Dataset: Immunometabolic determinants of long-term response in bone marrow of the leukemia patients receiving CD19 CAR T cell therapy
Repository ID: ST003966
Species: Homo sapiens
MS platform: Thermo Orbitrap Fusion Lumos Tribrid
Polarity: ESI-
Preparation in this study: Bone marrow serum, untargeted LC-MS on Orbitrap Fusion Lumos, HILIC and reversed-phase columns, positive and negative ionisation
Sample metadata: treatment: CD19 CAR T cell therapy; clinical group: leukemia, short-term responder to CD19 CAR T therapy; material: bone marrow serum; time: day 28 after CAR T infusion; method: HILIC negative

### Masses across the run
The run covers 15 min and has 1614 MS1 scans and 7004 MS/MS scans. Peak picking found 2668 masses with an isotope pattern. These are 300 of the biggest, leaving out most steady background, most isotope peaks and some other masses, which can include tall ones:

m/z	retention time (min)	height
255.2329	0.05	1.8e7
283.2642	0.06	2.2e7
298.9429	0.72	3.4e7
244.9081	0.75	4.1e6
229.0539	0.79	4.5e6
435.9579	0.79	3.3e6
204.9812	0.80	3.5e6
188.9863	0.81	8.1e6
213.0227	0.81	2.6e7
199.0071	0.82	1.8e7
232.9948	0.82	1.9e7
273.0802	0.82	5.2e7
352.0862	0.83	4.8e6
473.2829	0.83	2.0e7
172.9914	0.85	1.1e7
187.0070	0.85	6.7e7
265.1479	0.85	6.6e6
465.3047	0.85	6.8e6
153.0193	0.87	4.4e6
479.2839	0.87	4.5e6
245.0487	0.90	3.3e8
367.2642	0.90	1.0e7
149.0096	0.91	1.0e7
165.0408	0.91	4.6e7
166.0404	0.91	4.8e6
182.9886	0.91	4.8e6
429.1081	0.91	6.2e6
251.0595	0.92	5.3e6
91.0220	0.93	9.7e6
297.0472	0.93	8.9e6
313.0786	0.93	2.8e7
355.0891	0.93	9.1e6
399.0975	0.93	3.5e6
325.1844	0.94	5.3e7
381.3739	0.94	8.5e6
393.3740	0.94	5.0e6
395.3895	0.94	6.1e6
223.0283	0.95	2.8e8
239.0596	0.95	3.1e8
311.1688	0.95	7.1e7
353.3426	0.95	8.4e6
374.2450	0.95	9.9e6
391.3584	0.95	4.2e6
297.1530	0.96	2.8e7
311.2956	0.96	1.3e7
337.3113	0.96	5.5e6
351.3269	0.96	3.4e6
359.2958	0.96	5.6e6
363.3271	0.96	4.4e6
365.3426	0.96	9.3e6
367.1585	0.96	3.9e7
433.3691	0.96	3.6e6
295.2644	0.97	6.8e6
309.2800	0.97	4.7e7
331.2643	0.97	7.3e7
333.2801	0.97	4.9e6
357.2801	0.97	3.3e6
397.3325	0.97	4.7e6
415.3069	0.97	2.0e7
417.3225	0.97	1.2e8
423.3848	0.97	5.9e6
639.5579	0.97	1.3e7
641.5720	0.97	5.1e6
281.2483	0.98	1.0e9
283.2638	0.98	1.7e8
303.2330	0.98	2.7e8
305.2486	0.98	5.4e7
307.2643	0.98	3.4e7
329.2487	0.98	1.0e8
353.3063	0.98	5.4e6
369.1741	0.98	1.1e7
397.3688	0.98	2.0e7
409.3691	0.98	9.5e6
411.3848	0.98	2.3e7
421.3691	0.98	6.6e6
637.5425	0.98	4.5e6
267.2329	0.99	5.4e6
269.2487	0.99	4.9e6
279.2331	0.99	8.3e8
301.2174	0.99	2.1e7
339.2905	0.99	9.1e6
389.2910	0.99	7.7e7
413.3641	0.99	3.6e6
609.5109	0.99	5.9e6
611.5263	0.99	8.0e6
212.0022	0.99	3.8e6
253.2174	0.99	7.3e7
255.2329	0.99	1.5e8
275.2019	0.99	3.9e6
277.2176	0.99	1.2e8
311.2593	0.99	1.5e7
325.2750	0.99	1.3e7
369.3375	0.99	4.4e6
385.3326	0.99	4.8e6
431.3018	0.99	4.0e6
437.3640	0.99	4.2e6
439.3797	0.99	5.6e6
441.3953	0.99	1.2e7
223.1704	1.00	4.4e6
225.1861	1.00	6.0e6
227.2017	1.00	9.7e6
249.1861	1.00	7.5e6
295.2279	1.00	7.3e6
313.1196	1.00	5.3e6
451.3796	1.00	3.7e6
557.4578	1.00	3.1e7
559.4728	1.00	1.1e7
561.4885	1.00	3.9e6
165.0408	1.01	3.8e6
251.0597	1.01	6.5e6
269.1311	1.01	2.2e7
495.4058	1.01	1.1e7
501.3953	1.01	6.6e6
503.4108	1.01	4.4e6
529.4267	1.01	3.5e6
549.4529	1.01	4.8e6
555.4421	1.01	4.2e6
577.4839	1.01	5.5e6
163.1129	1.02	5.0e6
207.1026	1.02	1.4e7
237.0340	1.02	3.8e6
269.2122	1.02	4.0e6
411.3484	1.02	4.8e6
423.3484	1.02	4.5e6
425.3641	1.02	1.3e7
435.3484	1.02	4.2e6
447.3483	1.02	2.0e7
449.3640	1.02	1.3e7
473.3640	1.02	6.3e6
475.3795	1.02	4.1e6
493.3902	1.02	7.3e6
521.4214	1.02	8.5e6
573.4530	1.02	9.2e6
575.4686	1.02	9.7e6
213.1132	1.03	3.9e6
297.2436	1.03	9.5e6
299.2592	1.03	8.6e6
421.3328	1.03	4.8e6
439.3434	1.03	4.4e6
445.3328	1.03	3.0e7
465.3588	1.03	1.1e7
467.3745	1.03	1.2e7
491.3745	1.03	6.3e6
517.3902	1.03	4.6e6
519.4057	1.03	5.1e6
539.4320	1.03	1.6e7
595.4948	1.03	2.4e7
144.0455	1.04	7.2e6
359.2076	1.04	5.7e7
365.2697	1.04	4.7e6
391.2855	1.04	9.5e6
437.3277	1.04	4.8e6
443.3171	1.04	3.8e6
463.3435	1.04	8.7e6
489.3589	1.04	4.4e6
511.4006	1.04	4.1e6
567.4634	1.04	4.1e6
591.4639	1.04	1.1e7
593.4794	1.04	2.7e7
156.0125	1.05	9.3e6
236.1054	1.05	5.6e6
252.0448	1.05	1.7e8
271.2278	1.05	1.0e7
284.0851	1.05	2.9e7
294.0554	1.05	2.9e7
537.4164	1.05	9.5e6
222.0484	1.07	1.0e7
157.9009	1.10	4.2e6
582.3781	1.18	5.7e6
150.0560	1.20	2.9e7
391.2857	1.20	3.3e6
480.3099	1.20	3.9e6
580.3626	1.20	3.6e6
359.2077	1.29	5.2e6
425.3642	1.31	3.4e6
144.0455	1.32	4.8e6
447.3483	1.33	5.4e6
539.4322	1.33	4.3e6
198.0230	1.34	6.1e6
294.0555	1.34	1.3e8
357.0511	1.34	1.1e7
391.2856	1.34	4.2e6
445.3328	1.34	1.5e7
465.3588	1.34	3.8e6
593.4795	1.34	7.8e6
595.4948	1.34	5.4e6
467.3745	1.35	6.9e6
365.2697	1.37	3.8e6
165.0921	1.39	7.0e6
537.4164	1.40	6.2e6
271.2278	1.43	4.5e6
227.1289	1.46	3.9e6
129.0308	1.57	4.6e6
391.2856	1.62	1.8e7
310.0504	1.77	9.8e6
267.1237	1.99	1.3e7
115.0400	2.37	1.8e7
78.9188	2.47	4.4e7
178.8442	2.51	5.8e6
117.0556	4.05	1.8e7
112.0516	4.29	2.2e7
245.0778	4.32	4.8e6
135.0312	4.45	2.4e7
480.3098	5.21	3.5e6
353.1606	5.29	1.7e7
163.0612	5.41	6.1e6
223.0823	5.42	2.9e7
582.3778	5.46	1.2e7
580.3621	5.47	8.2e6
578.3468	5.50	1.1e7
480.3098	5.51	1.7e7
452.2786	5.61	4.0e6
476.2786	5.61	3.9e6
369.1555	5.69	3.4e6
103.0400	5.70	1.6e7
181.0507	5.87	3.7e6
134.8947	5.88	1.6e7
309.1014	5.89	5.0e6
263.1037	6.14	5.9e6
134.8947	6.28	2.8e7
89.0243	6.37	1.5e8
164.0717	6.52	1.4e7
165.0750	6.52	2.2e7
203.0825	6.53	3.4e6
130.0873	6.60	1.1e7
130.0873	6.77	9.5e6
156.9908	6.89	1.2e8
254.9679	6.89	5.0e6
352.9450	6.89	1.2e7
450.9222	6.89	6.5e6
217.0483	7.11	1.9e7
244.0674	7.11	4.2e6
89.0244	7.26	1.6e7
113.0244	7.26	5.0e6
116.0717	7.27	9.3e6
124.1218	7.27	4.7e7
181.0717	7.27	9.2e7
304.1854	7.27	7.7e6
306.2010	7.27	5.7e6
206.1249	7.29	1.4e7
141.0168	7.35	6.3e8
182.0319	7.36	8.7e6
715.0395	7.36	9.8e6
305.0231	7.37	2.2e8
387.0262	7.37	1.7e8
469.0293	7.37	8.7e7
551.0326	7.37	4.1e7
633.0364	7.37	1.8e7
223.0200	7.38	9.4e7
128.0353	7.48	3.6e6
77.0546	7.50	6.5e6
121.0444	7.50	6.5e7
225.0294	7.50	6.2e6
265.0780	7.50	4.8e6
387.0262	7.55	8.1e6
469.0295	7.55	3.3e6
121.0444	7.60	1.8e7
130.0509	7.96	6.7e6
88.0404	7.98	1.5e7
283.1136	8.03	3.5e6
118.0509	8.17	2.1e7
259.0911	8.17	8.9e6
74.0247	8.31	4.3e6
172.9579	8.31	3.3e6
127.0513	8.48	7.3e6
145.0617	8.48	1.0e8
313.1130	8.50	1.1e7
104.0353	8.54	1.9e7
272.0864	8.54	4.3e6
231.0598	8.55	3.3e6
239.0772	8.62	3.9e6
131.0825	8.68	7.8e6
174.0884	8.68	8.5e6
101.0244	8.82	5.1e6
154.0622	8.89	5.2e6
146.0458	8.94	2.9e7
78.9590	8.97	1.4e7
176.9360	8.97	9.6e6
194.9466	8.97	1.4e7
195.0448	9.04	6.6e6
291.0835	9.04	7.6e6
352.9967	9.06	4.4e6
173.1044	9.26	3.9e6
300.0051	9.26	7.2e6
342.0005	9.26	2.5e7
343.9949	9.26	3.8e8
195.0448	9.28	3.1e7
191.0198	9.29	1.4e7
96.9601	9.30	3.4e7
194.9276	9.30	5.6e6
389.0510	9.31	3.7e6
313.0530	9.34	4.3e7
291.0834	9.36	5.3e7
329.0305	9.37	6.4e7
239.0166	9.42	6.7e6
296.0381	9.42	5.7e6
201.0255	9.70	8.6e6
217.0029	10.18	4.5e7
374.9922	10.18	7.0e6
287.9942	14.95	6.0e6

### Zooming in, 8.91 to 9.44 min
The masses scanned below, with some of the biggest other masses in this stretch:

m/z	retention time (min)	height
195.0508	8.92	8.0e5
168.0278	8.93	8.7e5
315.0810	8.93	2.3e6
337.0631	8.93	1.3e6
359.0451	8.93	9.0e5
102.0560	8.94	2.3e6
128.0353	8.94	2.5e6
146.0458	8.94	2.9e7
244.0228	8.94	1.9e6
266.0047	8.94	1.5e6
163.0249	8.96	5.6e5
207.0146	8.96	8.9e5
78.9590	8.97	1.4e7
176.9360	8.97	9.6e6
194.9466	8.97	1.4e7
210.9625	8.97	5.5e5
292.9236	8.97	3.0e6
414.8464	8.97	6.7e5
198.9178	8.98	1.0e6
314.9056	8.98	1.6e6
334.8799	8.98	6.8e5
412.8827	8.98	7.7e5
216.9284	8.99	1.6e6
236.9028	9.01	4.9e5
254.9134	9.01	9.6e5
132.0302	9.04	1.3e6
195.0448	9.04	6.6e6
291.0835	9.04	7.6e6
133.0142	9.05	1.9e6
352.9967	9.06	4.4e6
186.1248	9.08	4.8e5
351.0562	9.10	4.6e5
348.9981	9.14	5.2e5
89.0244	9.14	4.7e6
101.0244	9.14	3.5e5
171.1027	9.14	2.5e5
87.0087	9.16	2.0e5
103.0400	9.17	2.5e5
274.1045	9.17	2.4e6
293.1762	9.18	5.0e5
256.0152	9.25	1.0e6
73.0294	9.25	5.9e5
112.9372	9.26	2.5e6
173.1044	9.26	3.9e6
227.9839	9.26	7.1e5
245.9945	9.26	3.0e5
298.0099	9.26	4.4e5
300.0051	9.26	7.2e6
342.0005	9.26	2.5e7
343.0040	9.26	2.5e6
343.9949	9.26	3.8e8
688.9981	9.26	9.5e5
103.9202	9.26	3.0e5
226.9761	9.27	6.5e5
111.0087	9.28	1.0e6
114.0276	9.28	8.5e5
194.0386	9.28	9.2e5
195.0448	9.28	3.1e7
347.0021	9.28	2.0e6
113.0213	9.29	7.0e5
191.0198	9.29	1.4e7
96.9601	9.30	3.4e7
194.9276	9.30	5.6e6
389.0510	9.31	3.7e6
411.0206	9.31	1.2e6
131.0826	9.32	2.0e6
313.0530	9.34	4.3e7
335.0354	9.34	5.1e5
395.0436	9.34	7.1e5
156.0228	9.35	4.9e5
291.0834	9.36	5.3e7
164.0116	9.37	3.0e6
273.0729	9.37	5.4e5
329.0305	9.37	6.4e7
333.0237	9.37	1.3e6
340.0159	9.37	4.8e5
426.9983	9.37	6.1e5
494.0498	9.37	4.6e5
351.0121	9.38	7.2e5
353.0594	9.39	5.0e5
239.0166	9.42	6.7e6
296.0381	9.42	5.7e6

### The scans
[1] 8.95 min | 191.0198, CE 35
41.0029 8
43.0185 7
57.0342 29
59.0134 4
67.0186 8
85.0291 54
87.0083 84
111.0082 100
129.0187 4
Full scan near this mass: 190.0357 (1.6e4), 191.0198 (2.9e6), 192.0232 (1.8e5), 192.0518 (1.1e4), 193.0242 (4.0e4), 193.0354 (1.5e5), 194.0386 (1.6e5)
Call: Level 2: Citric acid | C6H8O7 | [M-H]- | O=C(O)CC(O)(CC(=O)O)C(=O)O.
Annotated peaks:
  41.0029 = C2HO-
  43.0185 = C2H3O-
  57.0342 = C3H5O-
  59.0134 = C2H3O2- acetate or sugar cross-ring ion
  67.0186 = C4H3O-
  85.0291 = C4H5O2-
  87.0083 = C3H3O3-
  111.0082 = C5H3O3-
  129.0187 = C5H5O4-

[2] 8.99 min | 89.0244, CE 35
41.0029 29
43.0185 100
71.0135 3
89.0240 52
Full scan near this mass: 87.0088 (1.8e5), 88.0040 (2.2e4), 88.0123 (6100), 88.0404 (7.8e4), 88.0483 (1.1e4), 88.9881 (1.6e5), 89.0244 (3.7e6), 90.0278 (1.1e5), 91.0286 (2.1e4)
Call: Composition C3H5O3-; not identified further. (p = 1.00).
Annotated peaks:
  41.0029 = C2HO-
  43.0185 = C2H3O-
  89.0240 = C3H5O3- precursor

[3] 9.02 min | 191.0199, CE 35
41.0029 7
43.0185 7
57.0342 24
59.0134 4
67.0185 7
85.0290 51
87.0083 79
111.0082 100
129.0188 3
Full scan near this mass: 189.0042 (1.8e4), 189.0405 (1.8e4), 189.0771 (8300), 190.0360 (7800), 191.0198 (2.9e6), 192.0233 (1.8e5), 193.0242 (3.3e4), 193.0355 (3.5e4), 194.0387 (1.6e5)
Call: Putatively Citric acid (C6H8O7, [M-H]-): O=C(O)CC(O)(CC(=O)O)C(=O)O.
Annotated peaks:
  41.0029 = C2HO-
  43.0185 = C2H3O-
  57.0342 = C3H5O-
  59.0134 = C2H3O2- acetate or sugar cross-ring ion
  67.0185 = C4H3O-
  85.0290 = C4H5O2-
  87.0083 = C3H3O3-
  111.0082 = C5H3O3-
  129.0188 = C5H5O4-

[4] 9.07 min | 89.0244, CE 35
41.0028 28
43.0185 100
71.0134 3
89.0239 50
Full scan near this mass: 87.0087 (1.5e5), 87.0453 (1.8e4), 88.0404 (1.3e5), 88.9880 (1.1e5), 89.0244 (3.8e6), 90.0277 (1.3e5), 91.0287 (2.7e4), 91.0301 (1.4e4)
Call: Composition C3H5O3-; not identified further. (p = 1.00).
Annotated peaks:
  41.0028 = C2HO-
  43.0185 = C2H3O-
  89.0239 = C3H5O3- precursor

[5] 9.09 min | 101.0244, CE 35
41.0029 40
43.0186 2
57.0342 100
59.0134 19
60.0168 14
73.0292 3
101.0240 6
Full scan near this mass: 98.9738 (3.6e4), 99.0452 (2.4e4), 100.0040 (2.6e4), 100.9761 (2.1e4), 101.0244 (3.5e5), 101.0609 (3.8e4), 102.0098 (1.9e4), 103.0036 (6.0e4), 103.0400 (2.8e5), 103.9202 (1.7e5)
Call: Composition C4H5O3-; not identified further. (p = 1.00).
Annotated peaks:
  41.0029 = C2HO-
  57.0342 = C3H5O-
  59.0134 = C2H3O2-
  101.0240 = C4H5O3- precursor

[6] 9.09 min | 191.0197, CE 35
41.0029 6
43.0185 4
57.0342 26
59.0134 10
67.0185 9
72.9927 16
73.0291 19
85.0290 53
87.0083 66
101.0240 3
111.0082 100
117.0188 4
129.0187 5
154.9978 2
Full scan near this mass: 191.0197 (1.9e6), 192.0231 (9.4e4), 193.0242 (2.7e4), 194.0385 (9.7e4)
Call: Putatively Citric acid (C6H8O7, [M-H]-): O=C(O)CC(O)(CC(=O)O)C(=O)O.
Annotated peaks:
  41.0029 = C2HO-
  43.0185 = C2H3O-
  57.0342 = C3H5O-
  59.0134 = C2H3O2- acetate or sugar cross-ring ion
  67.0185 = C4H3O-
  85.0290 = C4H5O2-
  87.0083 = C3H3O3-
  111.0082 = C5H3O3-
  129.0187 = C5H5O4-

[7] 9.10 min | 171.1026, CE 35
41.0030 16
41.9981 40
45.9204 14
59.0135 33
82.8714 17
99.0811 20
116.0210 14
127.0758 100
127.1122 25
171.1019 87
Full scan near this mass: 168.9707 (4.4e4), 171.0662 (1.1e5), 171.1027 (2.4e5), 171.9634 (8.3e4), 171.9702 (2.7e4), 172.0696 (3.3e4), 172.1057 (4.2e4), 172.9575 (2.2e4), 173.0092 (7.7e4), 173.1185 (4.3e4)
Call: Composition C9H15O3-; not identified further. (p = 1.00).
Annotated peaks:
  41.0030 = C2HO-
  59.0135 = C2H3O2-
  99.0811 = C6H11O-
  127.0758 = C7H11O2-
  127.1122 = C8H15O-
  171.1019 = C9H15O3- precursor

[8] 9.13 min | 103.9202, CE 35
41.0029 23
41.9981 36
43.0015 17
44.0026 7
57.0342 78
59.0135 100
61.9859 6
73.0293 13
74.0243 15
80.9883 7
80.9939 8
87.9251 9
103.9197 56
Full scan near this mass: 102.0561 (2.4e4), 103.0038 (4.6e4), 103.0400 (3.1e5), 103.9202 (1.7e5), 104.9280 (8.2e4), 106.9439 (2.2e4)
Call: Unassigned.

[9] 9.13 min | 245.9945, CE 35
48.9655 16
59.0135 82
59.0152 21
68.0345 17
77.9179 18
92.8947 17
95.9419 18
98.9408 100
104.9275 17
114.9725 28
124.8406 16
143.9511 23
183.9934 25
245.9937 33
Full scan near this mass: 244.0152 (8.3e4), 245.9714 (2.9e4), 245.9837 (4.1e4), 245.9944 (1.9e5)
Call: Likely inorganic or metal-containing ion. (p = 0.65)

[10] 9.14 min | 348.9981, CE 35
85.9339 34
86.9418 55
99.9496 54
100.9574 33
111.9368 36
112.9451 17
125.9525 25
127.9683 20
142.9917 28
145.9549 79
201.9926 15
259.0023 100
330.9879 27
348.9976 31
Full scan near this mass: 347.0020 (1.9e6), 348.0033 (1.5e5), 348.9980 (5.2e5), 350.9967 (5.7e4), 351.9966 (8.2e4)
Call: Likely inorganic or metal-containing ion. (p = 0.80)

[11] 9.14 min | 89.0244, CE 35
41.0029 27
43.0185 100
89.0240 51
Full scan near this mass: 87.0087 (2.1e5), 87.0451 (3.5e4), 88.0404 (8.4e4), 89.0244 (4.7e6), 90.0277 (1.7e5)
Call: Composition C3H5O3-; not identified further. (p = 1.00).
Annotated peaks:
  41.0029 = C2HO-
  43.0185 = C2H3O-
  89.0240 = C3H5O3- precursor

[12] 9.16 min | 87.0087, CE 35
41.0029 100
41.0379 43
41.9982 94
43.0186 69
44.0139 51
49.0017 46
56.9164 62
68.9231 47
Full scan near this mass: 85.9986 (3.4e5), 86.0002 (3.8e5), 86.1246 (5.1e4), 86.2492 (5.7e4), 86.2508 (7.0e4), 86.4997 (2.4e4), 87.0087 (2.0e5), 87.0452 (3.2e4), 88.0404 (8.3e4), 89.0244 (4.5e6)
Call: Composition C3H3O3-; not identified further. May be an in-source fragment. Some main peaks are unassigned, so the spectrum may be mixed.

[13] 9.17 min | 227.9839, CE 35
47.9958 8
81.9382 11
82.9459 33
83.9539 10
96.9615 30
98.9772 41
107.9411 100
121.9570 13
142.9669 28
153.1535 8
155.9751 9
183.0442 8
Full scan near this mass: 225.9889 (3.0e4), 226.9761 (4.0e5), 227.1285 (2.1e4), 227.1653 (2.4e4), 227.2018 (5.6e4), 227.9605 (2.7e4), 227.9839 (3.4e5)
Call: Likely inorganic or metal-containing ion. (p = 0.80)

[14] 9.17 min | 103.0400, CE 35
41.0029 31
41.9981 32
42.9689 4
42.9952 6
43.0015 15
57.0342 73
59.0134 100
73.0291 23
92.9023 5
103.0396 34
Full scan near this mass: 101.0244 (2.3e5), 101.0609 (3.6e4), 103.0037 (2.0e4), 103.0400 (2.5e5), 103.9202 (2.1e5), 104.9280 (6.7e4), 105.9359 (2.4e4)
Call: Composition C4H7O3-; not identified further. (p = 1.00).
Annotated peaks:
  41.0029 = C2HO-
  57.0342 = C3H5O-
  59.0134 = C2H3O2-
  73.0291 = C3H5O2-
  103.0396 = C4H7O3- precursor

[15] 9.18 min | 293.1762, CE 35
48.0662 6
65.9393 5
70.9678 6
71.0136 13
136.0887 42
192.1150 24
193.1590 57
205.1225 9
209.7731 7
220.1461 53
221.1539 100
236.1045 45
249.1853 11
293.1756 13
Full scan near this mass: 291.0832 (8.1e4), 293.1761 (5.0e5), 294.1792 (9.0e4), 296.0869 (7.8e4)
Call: Composition C17H25O4-; not identified further. (p = 1.00).
Annotated peaks:
  71.0136 = C3H3O2-
  136.0887 = C9H12O-•
  192.1150 = C12H16O2-•
  193.1590 = C13H21O-
  205.1225 = C13H17O2-
  220.1461 = C14H20O2-•
  221.1539 = C14H21O2-
  236.1045 = C13H16O4-•
  249.1853 = C16H25O2-
  293.1756 = C17H25O4- precursor

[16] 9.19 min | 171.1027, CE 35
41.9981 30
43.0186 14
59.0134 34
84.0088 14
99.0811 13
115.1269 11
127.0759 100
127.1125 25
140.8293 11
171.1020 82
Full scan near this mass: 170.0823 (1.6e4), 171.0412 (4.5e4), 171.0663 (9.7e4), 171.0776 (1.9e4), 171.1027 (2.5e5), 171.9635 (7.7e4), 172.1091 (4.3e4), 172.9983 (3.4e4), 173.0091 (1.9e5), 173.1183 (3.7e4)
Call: Composition C9H15O3-; not identified further. (p = 1.00).
Annotated peaks:
  43.0186 = C2H3O-
  59.0134 = C2H3O2-
  99.0811 = C6H11O-
  127.0759 = C7H11O2-
  127.1125 = C8H15O-
  171.1020 = C9H15O3- precursor

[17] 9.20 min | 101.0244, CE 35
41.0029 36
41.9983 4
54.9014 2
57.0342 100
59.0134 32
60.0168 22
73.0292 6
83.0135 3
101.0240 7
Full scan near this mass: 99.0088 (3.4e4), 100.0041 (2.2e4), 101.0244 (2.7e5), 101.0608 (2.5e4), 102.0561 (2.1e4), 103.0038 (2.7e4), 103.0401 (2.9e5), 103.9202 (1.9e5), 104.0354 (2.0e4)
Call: Composition C4H5O3-; not identified further. (p = 1.00).
Annotated peaks:
  41.0029 = C2HO-
  57.0342 = C3H5O-
  59.0134 = C2H3O2-
  73.0292 = C3H5O2-
  101.0240 = C4H5O3- precursor

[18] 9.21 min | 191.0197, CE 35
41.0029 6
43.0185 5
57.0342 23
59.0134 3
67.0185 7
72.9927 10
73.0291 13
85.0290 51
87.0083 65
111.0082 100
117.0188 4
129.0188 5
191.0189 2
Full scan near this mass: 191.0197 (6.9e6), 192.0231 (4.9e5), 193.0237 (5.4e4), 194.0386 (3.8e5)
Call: C6H8O7, seen as [M-H]-. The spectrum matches Citric acid, O=C(O)CC(O)(CC(=O)O)C(=O)O (MSI level 2).
Annotated peaks:
  41.0029 = C2HO-
  43.0185 = C2H3O-
  57.0342 = C3H5O-
  59.0134 = C2H3O2- acetate or sugar cross-ring ion
  67.0185 = C4H3O-
  85.0290 = C4H5O2-
  87.0083 = C3H3O3-
  111.0082 = C5H3O3-
  129.0188 = C5H5O4-
  191.0189 = C6H7O7- precursor

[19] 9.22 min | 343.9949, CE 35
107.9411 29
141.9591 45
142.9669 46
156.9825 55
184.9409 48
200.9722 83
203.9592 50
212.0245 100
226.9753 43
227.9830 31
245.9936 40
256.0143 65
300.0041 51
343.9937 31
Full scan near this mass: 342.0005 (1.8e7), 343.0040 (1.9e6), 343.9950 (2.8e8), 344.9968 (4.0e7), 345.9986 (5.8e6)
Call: Likely inorganic or metal-containing ion. (p = 0.80)

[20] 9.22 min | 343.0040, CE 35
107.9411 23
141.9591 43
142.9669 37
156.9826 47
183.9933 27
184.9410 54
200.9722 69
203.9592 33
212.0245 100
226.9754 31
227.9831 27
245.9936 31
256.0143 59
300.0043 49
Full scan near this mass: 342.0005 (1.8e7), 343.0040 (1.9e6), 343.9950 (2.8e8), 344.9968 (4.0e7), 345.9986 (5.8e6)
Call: Likely inorganic or metal-containing ion. (p = 0.80)

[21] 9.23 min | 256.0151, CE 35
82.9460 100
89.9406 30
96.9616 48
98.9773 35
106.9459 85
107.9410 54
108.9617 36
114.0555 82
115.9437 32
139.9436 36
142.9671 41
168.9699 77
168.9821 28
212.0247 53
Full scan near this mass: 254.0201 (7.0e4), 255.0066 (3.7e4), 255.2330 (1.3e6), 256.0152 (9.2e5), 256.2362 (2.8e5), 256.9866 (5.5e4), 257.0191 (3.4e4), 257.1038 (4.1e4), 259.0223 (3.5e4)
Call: Likely inorganic or metal-containing ion. (p = 0.80)

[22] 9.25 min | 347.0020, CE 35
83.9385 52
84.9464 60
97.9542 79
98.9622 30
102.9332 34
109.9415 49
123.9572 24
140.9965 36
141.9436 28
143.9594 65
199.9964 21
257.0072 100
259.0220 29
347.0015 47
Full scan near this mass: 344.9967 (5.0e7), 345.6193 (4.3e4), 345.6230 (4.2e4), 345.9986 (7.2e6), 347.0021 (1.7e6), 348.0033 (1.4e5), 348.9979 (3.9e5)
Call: Likely inorganic or metal-containing ion. (p = 0.80)

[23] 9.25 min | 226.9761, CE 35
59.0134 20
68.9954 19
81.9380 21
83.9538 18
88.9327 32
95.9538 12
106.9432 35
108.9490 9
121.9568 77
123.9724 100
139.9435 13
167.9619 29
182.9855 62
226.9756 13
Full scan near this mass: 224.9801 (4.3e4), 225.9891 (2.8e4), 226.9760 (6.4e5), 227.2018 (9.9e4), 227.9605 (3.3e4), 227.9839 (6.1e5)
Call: Likely inorganic or metal-containing ion. (p = 0.80)

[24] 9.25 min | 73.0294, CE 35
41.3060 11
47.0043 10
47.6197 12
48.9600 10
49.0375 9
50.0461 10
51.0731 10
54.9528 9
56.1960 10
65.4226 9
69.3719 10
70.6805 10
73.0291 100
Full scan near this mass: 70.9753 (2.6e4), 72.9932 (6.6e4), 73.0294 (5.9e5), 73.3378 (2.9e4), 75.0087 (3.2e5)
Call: Composition C3H5O2-; not identified further. A better scan would help confirm this.

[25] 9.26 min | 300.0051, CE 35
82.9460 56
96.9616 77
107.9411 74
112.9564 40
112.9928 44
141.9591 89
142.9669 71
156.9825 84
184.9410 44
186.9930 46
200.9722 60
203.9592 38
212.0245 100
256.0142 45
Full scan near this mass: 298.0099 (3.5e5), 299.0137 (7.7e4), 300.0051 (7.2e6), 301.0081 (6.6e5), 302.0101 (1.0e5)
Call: Likely inorganic or metal-containing ion. (p = 0.80)

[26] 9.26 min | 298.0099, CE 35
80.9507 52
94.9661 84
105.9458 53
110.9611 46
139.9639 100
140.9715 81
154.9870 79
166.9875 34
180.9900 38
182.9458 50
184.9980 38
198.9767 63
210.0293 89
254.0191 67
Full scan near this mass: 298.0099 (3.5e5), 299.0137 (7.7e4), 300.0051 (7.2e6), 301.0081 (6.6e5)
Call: Likely inorganic or metal-containing ion. (p = 0.80)

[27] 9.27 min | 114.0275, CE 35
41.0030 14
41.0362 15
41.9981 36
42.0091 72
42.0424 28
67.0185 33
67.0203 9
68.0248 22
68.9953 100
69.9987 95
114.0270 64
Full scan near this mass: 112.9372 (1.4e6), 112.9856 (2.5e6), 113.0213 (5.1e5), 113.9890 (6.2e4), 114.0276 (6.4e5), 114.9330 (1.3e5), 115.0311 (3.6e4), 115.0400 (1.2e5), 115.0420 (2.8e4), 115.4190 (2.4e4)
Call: Unassigned.

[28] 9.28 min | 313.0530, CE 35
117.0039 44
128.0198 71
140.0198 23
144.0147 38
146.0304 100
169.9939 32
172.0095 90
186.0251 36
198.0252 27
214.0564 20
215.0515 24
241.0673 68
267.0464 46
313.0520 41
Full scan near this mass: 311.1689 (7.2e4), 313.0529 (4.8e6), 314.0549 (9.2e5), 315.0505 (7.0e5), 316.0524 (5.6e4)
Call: Neutral losses: CH2O2 to 267.0464.

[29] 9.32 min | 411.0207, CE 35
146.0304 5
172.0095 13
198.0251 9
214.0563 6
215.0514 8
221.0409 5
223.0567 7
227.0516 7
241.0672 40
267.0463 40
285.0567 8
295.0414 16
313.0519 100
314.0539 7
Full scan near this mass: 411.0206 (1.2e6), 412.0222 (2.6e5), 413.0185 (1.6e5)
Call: Candidate ion formulas, none certain: C11H16N4O7PS2-, score 0.37.

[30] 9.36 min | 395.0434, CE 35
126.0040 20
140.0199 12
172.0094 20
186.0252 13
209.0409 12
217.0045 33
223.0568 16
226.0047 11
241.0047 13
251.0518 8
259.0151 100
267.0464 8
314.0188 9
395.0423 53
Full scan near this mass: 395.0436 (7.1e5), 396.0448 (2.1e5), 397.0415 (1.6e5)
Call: Candidate ion formulas, none certain: C16H10F3N4O3S-, score 0.69. The first would be C16H11F3N4O3S as [M-H]-. Assuming C16H10F3N4O3S-: assigned ions: 314.0188 C15H6F2N3OS-, 259.0151 C10H6F3N2OS-, 251.0518 C13H9F2O3-, 223.0568 C12H9F2O2-, 209.0409 C11H7F2O2-.

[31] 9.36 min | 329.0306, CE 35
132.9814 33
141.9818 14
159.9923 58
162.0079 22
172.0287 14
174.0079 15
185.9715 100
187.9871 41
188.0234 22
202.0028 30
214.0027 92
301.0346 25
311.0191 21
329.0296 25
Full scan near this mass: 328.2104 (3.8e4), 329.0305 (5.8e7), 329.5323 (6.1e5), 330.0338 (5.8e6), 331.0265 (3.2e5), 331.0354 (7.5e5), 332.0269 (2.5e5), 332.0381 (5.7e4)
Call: Tentative composition C16H9O8-. This spectrum alone may not be enough to confirm it. Some main peaks are unassigned, so the spectrum may be mixed.

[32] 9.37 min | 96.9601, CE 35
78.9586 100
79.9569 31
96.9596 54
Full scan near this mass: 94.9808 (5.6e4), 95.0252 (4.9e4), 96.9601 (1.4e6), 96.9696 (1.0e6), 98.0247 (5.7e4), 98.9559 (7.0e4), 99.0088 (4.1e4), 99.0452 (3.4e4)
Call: Composition HO4S-; not identified further. May be an in-source fragment. Some main peaks are unassigned, so the spectrum may be mixed.

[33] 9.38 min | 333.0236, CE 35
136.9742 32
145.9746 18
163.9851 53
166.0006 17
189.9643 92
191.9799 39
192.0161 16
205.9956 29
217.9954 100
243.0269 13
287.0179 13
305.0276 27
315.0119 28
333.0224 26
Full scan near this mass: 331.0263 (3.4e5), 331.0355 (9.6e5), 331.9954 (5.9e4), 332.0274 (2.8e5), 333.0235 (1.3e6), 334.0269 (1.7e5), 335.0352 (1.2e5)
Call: Neutral losses: H2O to 315.0119, CO to 305.0276, CH2O2 to 287.0179.

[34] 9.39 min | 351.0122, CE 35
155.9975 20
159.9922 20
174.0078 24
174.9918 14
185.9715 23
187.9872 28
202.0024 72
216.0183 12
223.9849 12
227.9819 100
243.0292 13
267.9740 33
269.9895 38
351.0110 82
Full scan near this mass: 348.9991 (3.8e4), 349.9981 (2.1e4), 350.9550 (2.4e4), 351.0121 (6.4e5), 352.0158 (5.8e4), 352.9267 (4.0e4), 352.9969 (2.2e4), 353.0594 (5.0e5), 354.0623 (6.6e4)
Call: Unknown.

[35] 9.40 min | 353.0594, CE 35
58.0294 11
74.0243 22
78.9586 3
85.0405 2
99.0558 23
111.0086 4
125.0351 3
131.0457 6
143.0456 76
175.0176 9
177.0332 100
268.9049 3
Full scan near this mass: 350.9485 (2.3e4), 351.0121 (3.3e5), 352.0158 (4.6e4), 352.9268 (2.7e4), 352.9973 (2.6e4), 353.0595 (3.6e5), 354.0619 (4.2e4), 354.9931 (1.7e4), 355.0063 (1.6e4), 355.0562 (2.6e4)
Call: Tentatively Cys-Gly disulfide, NC(CSSCC(N)C(=O)NCC(=O)O)C(=O)NCC(=O)O or a related isomer (C10H18N4O6S2, [M-H]-). (p = 0.68).
Annotated peaks:
  58.0294 = C2H4NO-
  74.0243 = C2H4NO2-
  99.0558 = C4H7N2O-
  111.0086 = C5H3O3-
  131.0457 = C4H7N2O3-
  143.0456 = C5H7N2O3-
  175.0176 = C5H7N2O3S-
  177.0332 = C5H9N2O3S-

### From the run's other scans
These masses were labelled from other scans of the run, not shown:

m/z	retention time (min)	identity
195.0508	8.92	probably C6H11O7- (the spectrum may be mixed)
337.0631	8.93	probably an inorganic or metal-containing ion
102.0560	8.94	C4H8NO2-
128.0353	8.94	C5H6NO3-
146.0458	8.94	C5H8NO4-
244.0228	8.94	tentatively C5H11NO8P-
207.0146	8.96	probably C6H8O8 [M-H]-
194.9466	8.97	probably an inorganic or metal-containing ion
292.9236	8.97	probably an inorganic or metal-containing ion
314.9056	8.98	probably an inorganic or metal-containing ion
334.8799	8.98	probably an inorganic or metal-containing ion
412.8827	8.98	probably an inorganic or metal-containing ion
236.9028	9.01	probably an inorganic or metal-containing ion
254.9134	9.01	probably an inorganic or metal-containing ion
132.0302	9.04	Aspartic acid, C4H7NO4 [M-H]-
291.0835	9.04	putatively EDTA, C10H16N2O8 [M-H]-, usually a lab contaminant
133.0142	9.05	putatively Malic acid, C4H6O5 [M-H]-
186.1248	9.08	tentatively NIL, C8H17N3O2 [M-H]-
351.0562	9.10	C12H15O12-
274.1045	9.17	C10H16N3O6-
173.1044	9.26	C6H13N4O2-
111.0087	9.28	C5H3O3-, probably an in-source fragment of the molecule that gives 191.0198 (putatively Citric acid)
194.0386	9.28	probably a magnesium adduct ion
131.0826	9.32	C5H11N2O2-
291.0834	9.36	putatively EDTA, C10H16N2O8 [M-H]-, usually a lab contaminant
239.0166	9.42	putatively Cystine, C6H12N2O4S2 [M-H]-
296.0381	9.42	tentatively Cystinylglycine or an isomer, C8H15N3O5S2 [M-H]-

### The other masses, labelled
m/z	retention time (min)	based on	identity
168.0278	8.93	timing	probably [M+Na-2H]- of the molecule that gives 146.0458 (C5H9NO4)
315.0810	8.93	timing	probably [2M+Na-2H]- of the molecule that gives 146.0458 (C5H9NO4)
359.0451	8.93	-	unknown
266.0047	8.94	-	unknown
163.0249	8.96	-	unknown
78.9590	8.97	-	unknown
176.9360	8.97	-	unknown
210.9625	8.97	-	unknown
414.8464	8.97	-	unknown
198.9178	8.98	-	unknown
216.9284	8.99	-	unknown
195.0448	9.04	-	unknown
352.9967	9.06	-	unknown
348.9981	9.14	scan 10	probably an inorganic or metal-containing ion
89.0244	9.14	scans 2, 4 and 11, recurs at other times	C3H5O3- (perhaps background, or a peak's tail)
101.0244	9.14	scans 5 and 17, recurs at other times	C4H5O3- (perhaps background, or a peak's tail)
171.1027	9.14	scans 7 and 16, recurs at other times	C9H15O3- (perhaps background, or a peak's tail)
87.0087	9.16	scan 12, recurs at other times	probably C3H3O3- (the spectrum may be mixed) (perhaps background, or a peak's tail)
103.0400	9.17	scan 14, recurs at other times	C4H7O3- (perhaps background, or a peak's tail)
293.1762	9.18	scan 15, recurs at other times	C17H25O4- (perhaps background, or a peak's tail)
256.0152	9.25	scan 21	probably an inorganic or metal-containing ion
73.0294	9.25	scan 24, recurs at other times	probably C3H5O2- (perhaps background, or a peak's tail)
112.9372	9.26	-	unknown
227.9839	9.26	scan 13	probably an inorganic or metal-containing ion
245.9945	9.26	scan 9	probably an inorganic or metal-containing ion
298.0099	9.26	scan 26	probably an inorganic or metal-containing ion
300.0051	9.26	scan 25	probably an inorganic or metal-containing ion
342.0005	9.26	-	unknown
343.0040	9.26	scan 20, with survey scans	probably an isotope peak of 342.0005
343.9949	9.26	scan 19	probably an inorganic or metal-containing ion
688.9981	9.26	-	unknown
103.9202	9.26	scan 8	unknown
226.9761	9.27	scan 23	probably an inorganic or metal-containing ion
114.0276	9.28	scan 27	unknown
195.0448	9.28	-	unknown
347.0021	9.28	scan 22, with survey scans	probably an isotope peak of 343.9949
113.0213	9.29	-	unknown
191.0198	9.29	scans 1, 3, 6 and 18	putatively Citric acid, C6H8O7 [M-H]-
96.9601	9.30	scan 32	probably HO4S- (the spectrum may be mixed)
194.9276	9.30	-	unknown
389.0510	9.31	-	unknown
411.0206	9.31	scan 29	unknown
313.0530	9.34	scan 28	unknown
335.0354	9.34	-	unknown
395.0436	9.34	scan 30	unknown
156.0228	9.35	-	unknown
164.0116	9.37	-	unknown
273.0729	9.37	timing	probably [M-H-H2O]- of the molecule that gives 291.0834 (putatively EDTA), usually a lab contaminant
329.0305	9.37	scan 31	tentatively C16H9O8- (the spectrum may be mixed)
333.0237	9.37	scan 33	unknown
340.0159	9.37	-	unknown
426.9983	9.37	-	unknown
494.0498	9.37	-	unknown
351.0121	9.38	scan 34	unknown
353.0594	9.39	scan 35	tentatively Cys-Gly disulfide or an isomer, C10H18N4O6S2 [M-H]-

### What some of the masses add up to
- At 8.94 min, 3 masses probably come from one molecule, C5H9NO4: 146.0458 [M-H]-, 168.0278 [M+Na-2H]- and 315.0810 [2M+Na-2H]-.
- At 9.29 min, 2 masses probably come from one molecule, putatively Citric acid (C6H8O7): 191.0198 [M-H]- and 111.0087 fragment.
- At 9.36 min, 2 masses probably come from one molecule, putatively EDTA (C10H16N2O8), usually a lab contaminant: 291.0834 [M-H]- and 273.0729 [M-H-H2O]-.